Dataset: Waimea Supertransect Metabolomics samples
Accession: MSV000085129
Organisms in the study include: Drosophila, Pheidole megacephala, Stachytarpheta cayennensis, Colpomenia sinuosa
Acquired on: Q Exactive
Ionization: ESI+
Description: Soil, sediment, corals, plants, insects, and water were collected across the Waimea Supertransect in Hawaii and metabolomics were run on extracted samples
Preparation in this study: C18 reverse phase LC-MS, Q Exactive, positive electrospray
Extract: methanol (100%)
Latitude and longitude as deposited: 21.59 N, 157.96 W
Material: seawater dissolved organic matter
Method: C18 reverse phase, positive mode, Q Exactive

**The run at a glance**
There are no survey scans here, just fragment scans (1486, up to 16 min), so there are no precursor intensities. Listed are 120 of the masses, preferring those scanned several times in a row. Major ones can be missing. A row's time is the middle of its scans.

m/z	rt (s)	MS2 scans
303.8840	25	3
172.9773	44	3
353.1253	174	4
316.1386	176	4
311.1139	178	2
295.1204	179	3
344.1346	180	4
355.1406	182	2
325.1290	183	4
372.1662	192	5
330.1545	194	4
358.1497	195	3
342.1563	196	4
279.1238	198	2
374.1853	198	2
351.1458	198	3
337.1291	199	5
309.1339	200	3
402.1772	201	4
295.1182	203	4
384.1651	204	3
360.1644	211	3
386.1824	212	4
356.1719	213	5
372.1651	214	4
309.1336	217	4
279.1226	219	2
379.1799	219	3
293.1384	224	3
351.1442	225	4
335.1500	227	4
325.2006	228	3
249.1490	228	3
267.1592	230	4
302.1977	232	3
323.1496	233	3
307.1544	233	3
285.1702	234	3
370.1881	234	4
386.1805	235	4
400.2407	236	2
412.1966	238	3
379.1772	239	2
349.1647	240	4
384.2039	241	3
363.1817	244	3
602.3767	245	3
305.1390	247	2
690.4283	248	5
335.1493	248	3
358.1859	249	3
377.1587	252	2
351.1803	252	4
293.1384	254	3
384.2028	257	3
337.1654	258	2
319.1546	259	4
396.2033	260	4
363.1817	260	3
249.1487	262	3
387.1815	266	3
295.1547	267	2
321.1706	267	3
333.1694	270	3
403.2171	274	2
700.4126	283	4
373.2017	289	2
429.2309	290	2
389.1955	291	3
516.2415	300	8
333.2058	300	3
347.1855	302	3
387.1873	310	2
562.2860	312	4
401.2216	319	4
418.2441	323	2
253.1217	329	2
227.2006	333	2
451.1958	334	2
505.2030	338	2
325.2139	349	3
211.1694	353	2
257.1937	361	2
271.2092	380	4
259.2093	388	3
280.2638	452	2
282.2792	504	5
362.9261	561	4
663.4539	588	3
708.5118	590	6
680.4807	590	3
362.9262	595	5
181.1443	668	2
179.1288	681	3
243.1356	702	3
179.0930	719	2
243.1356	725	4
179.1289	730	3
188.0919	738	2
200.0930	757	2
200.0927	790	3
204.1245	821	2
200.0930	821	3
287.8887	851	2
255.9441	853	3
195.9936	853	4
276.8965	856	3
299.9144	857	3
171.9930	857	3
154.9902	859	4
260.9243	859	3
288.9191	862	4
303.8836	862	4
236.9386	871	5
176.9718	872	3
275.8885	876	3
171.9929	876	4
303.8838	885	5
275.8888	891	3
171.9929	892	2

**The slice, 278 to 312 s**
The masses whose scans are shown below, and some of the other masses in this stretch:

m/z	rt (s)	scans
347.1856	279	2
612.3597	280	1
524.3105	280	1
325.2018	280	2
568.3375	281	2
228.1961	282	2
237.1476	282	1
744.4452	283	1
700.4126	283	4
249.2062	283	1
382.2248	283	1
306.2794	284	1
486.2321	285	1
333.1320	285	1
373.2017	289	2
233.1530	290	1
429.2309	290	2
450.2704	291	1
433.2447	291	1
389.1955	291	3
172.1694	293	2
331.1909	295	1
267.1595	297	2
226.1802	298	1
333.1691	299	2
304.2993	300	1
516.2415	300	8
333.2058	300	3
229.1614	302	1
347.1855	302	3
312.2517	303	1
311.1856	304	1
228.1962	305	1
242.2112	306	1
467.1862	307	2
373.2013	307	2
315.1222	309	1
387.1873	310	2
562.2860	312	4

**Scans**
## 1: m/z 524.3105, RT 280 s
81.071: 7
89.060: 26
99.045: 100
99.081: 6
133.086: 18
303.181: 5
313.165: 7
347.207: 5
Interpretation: Best ion formula, uncertain: C24H46NO11+.
Annotated peaks:
81.071: C6H9+
89.060: C4H9O2+
99.045: C5H7O2+
99.081: C6H11O+
133.086: C6H13O3+
303.181: C15H27O6+
347.207: C17H31O7+

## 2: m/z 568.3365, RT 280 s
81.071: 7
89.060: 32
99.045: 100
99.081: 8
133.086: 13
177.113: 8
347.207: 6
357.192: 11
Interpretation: Likely formula C26H46O12 ([M+NH4]+, ion C26H50NO12+). This scan alone may not settle the call.
Annotated peaks:
81.071: C6H9+
89.060: C4H9O2+
99.045: C5H7O2+
99.081: C6H11O+
133.086: C6H13O3+
177.113: C8H17O4+
347.207: C17H31O7+

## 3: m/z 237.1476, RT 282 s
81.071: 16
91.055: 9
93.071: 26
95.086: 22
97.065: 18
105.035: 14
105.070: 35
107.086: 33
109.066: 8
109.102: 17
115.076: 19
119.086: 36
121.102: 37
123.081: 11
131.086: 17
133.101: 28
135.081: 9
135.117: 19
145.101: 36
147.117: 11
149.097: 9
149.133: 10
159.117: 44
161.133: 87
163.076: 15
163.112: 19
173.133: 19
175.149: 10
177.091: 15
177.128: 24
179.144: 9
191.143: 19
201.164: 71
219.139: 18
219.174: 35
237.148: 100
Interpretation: Mass differences fit H2O to 219.139, CH2O2 to 191.143, C2H4O2 to 177.128, CH2O2 + H2O to 173.133. Small ions: 173.133 C13H17+, 161.133 C12H17+, 159.117 C12H15+, 149.133 C11H17+, 149.097 C10H13O+, 147.117 C11H15+, 145.101 C11H13+, 135.117 C10H15+, 133.101 C10H13+, 131.086 C10H11+, 121.102 C9H13+, 119.086 C9H11+, 109.102 C8H13+, 109.066 C7H9O+, 107.086 C8H11+, 105.070 C8H9+, 97.065 C6H9O+, 95.086 C7H11+, 93.071 C7H9+, 91.055 C7H7+, 81.071 C6H9+.

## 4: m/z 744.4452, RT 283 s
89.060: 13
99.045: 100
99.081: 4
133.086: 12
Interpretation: Small ions: 99.045 C5H7O2+, 89.060 C4H9O2+.

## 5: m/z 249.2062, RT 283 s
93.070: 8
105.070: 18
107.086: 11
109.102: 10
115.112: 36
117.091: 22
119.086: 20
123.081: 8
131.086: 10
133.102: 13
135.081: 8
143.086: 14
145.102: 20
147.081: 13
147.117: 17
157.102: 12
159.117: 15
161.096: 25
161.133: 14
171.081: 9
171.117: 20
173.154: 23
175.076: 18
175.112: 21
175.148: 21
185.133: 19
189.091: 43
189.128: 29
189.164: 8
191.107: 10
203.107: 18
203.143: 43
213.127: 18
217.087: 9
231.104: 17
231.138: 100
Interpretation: Best ion formula, uncertain: C13H29O4+. This scan alone may not settle the call. Some main peaks are unassigned, so the spectrum may be mixed.

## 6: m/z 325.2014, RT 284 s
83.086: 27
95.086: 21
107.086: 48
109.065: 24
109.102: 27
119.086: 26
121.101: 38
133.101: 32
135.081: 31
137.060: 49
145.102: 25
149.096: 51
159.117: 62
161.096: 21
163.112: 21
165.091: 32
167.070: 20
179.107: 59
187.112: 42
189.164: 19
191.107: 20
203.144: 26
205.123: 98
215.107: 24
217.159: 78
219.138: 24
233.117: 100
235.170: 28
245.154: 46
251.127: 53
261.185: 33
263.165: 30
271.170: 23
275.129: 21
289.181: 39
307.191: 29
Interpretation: Composition C18H29O5+; not identified further.
Annotated peaks:
83.086: C6H11+
95.086: C7H11+
107.086: C8H11+
109.065: C7H9O+
109.102: C8H13+
119.086: C9H11+
121.101: C9H13+
133.101: C10H13+
135.081: C9H11O+
137.060: C8H9O2+
145.102: C11H13+
149.096: C10H13O+
159.117: C12H15+
161.096: C11H13O+
163.112: C11H15O+
165.091: C10H13O2+
167.070: C9H11O3+
179.107: C11H15O2+
189.164: C14H21+
191.107: C12H15O2+
203.144: C14H19O+
205.123: C13H17O2+
217.159: C15H21O+
219.138: C14H19O2+
235.170: C15H23O2+ (loss of C3H6O3)
245.154: C16H21O2+
261.185: C17H25O2+ (loss of CH2O2 + H2O)
263.165: C16H23O3+ (loss of C2H6O2)
271.170: C18H23O2+ (loss of 3 H2O)
289.181: C18H25O3+ (loss of 2 H2O)
307.191: C18H27O4+ (loss of H2O)

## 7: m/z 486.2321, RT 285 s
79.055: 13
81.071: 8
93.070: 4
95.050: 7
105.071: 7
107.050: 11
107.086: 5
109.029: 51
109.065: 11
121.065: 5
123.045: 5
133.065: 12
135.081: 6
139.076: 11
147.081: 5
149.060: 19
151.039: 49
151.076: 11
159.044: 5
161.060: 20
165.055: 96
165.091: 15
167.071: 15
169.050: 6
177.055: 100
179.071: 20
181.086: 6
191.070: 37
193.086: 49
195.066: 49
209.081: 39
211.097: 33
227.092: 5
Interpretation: Small ions: 121.065 C8H9O+, 109.065 C7H9O+, 109.029 C6H5O2+, 107.086 C8H11+, 107.050 C7H7O+, 105.071 C8H9+, 95.050 C6H7O+, 81.071 C6H9+, 79.055 C6H7+. Ranked ion formulas (unconfirmed): C23H36NO10+, score 0.37.

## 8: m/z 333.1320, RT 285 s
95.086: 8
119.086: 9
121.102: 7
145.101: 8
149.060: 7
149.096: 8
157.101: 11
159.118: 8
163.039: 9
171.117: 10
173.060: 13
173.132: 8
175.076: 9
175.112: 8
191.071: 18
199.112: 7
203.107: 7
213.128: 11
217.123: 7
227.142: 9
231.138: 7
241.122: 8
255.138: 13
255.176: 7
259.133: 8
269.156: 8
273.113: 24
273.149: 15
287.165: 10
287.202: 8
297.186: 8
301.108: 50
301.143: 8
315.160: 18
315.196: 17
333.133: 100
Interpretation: Best ion formula, uncertain: C16H22NaO6+. This ion alone may not settle the call.
Annotated peaks:
95.086: C7H11+
119.086: C9H11+
121.102: C9H13+
145.101: C11H13+
149.060: C9H9O2+
149.096: C10H13O+
157.101: C12H13+
159.118: C12H15+
163.039: C9H7O3+
171.117: C13H15+
173.060: C11H9O2+
173.132: C13H17+
175.076: C11H11O2+
175.112: C12H15O+
191.071: C11H11O3+
199.112: C14H15O+
203.107: C13H15O2+
213.128: C15H17O+
217.123: C14H17O2+
227.142: C14H20NaO+
231.138: C15H19O2+
259.133: C14H20NaO3+ (loss of C2H2O3)
273.113: C16H17O4+
333.133: C16H22NaO6+ precursor

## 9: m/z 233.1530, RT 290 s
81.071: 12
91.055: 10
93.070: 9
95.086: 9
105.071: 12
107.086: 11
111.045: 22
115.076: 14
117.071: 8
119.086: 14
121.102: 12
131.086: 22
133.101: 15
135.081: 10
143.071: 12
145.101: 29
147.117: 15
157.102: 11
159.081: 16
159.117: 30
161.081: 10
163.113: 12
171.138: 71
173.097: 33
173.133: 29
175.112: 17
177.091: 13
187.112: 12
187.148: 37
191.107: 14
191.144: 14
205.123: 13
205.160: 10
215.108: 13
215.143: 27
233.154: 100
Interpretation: Composition C15H21O2+; not identified further.
Annotated peaks:
81.071: C6H9+
91.055: C7H7+
93.070: C7H9+
95.086: C7H11+
105.071: C8H9+
107.086: C8H11+
111.045: C6H7O2+
115.076: C6H11O2+
117.071: C9H9+
119.086: C9H11+
121.102: C9H13+
131.086: C10H11+
133.101: C10H13+
135.081: C9H11O+ (loss of C6H10O)
145.101: C11H13+ (loss of C4H8O2)
147.117: C11H15+ (loss of C4H6O2)
157.102: C12H13+ (loss of C3H8O2)
159.081: C11H11O+ (loss of C4H10O)
159.117: C12H15+ (loss of C3H6O2)
163.113: C11H15O+ (loss of C4H6O)
173.097: C12H13O+ (loss of C3H8O)
173.133: C13H17+ (loss of C2H4O2)
175.112: C12H15O+ (loss of C3H6O)
177.091: C11H13O2+ (loss of C4H8)
187.112: C13H15O+ (loss of C2H6O)
187.148: C14H19+ (loss of CH2O2)
191.107: C12H15O2+ (loss of C3H6)
191.144: C13H19O+ (loss of C2H2O)
205.123: C13H17O2+ (loss of C2H4)
205.160: C14H21O+ (loss of CO)
215.143: C15H19O+ (loss of H2O)
233.154: C15H21O2+ precursor

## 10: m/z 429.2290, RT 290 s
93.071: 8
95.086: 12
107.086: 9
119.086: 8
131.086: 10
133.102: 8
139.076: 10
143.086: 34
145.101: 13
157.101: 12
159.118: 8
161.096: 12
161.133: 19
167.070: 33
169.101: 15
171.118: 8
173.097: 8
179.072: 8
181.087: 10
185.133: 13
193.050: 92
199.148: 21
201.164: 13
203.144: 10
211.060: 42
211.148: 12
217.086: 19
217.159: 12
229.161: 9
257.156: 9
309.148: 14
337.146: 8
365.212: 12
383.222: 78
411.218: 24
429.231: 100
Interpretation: Best ion formula, uncertain: C25H33O6+. This scan alone may not settle the call.
Annotated peaks:
93.071: C7H9+
95.086: C7H11+
107.086: C8H11+
119.086: C9H11+
131.086: C10H11+
133.102: C10H13+
139.076: C8H11O2+
143.086: C11H11+
145.101: C11H13+
157.101: C12H13+
159.118: C12H15+
161.096: C11H13O+
161.133: C12H17+
167.070: C9H11O3+
169.101: C13H13+
171.118: C13H15+
173.097: C12H13O+
179.072: C10H11O3+
181.087: C10H13O3+
185.133: C14H17+
193.050: C10H9O4+
199.148: C15H19+
201.164: C15H21+
203.144: C14H19O+
211.060: C10H11O5+
211.148: C16H19+
217.086: C13H13O3+
217.159: C15H21O+
309.148: C20H21O3+
365.212: C24H29O3+ (loss of CH2O2 + H2O)
383.222: C24H31O4+ (loss of CH2O2)
411.218: C25H31O5+ (loss of H2O)
429.231: C25H33O6+ precursor

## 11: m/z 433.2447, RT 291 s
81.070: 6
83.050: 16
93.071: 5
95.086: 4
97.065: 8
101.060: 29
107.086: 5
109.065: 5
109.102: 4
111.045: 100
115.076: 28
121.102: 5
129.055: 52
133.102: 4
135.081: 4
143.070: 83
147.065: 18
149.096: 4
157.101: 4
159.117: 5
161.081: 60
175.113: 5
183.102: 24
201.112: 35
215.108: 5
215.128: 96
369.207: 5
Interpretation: Likely formula C21H36O9 ([M+H]+, ion C21H37O9+).
Annotated peaks:
81.070: C6H9+
83.050: C5H7O+
93.071: C7H9+
95.086: C7H11+
97.065: C6H9O+
101.060: C5H9O2+
107.086: C8H11+
109.065: C7H9O+
109.102: C8H13+
111.045: C6H7O2+
115.076: C6H11O2+
121.102: C9H13+
129.055: C6H9O3+
133.102: C10H13+
135.081: C9H11O+
143.070: C7H11O3+
147.065: C6H11O4+
149.096: C10H13O+
157.101: C12H13+
159.117: C12H15+
161.081: C7H13O4+
175.113: C12H15O+
183.102: C10H15O3+
201.112: C10H17O4+
215.108: C14H15O2+
215.128: C11H19O4+

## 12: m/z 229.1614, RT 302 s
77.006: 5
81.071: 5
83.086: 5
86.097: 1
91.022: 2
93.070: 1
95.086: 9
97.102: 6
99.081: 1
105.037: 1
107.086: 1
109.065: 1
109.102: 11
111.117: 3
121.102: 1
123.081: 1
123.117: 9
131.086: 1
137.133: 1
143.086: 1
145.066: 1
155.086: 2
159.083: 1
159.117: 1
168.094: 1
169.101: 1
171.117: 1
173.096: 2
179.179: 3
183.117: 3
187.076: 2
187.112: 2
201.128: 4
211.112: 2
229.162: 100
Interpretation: Small ions: 137.133 C10H17+, 123.117 C9H15+, 111.117 C8H15+, 109.102 C8H13+, 99.081 C6H11O+, 97.102 C7H13+, 95.086 C7H11+, 83.086 C6H11+, 81.071 C6H9+.

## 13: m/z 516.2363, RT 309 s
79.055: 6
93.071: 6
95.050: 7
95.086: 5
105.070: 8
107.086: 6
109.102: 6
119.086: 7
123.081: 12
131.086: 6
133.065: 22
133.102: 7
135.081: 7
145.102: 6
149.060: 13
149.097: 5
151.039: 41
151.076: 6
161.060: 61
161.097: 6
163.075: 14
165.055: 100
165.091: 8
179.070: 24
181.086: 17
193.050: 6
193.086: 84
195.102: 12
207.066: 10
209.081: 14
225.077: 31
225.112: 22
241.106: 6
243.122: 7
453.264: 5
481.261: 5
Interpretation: Small ions: 149.097 C10H13O+, 145.102 C11H13+, 133.102 C10H13+, 131.086 C10H11+, 123.081 C8H11O+, 119.086 C9H11+, 109.102 C8H13+, 107.086 C8H11+, 105.070 C8H9+, 95.086 C7H11+, 95.050 C6H7O+, 93.071 C7H9+, 79.055 C6H7+.

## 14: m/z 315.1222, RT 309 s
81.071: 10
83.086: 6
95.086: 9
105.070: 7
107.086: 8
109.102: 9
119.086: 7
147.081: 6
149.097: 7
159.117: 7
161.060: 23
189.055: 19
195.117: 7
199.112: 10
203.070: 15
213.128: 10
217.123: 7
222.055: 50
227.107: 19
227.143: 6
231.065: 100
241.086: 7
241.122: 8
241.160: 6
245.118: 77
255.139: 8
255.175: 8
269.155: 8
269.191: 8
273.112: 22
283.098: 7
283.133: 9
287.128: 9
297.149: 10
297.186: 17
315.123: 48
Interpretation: Best ion formula, uncertain: C18H19O5+.
Structure candidates for C18H18O5 [M+H]+, most likely first:
CCC(C)C(=O)C1=C2C3=COC(C)=CC3=CC(=O)C2(C)OC1=O (0.10)
not listed (0.90)
Annotated peaks:
81.071: C6H9+
83.086: C6H11+
95.086: C7H11+
105.070: C8H9+
107.086: C8H11+
109.102: C8H13+
119.086: C9H11+
147.081: C10H11O+
149.097: C10H13O+
159.117: C12H15+
161.060: C10H9O2+
189.055: C11H9O3+
195.117: C15H15+
199.112: C14H15O+
203.070: C12H11O3+
213.128: C15H17O+
217.123: C14H17O2+ (loss of C4H2O3)
227.107: C15H15O2+ (loss of C3H4O3)
227.143: C16H19O+ (loss of C2O4)
231.065: C13H11O4+ (loss of C5H8O)
241.086: C15H13O3+ (loss of C3H6O2)
245.118: C15H17O3+ (loss of C3H2O2)
273.112: C16H17O4+ (loss of C2H2O)
283.098: C17H15O4+ (loss of CH4O)
287.128: C17H19O4+ (loss of CO)
315.123: C18H19O5+ precursor

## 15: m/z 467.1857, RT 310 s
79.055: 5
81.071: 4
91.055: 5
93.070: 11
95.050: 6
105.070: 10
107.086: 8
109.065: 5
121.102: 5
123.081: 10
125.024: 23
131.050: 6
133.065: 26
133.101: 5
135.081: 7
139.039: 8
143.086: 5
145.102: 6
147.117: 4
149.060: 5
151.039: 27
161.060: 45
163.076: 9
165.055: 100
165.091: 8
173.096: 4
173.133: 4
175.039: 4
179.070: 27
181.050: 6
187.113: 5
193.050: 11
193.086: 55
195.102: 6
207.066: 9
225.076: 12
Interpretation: Ranked ion formulas (unconfirmed): C30H27O5+, score 0.63. If C30H27O5+: fragment formulas: 225.076 C11H13O5+, 207.066 C11H11O4+, 195.102 C11H15O3+, 193.086 C11H13O3+, 193.050 C10H9O4+, 187.113 C13H15O+, 181.050 C9H9O4+, 179.070 C10H11O3+, 175.039 C10H7O3+, 173.133 C13H17+, 173.096 C12H13O+, 165.091 C10H13O2+, 165.055 C9H9O3+, 163.076 C10H11O2+, 161.060 C10H9O2+, 151.039 C8H7O3+, 149.060 C9H9O2+, 147.117 C11H15+, 145.102 C11H13+, 143.086 C11H11+, 139.039 C7H7O3+, 135.081 C9H11O+, 133.101 C10H13+, 133.065 C9H9O+, 131.050 C9H7O+, 125.024 C6H5O3+, 123.081 C8H11O+, 121.102 C9H13+, 109.065 C7H9O+, 107.086 C8H11+, 105.070 C8H9+, 95.050 C6H7O+, 93.070 C7H9+, 91.055 C7H7+, 81.071 C6H9+, 79.055 C6H7+.

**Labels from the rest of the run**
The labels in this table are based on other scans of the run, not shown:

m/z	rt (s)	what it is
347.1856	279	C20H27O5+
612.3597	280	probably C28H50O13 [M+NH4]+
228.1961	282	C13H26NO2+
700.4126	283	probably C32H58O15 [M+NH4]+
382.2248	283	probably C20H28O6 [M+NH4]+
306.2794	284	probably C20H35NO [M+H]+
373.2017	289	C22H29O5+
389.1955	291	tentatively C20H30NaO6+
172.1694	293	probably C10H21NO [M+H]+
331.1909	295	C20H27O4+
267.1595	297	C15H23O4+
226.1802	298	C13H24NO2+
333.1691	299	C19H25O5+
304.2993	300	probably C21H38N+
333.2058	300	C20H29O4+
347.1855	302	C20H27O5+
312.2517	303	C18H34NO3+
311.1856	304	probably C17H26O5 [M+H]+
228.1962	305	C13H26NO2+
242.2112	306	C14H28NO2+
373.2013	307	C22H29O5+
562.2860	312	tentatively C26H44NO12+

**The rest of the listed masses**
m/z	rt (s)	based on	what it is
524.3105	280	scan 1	tentatively C24H46NO11+
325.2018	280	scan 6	C18H29O5+
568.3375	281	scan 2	probably C26H46O12 [M+NH4]+
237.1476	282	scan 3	unlabelled
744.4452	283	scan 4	unlabelled
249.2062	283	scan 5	tentatively C13H29O4+ (the spectrum may be mixed)
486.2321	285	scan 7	unlabelled
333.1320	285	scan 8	tentatively C16H22NaO6+
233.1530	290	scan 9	C15H21O2+
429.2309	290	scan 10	tentatively C25H33O6+
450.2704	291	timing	probably [M+NH4]+ of the molecule that gives 433.2447 (C21H36O9)
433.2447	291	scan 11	probably C21H36O9 [M+H]+
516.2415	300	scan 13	unlabelled
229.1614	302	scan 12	unlabelled
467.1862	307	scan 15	unlabelled
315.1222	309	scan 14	tentatively C18H19O5+
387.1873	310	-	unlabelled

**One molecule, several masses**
- At 291 s, 2 masses probably come from one molecule, C21H36O9: 433.2447 [M+H]+ and 450.2704 [M+NH4]+.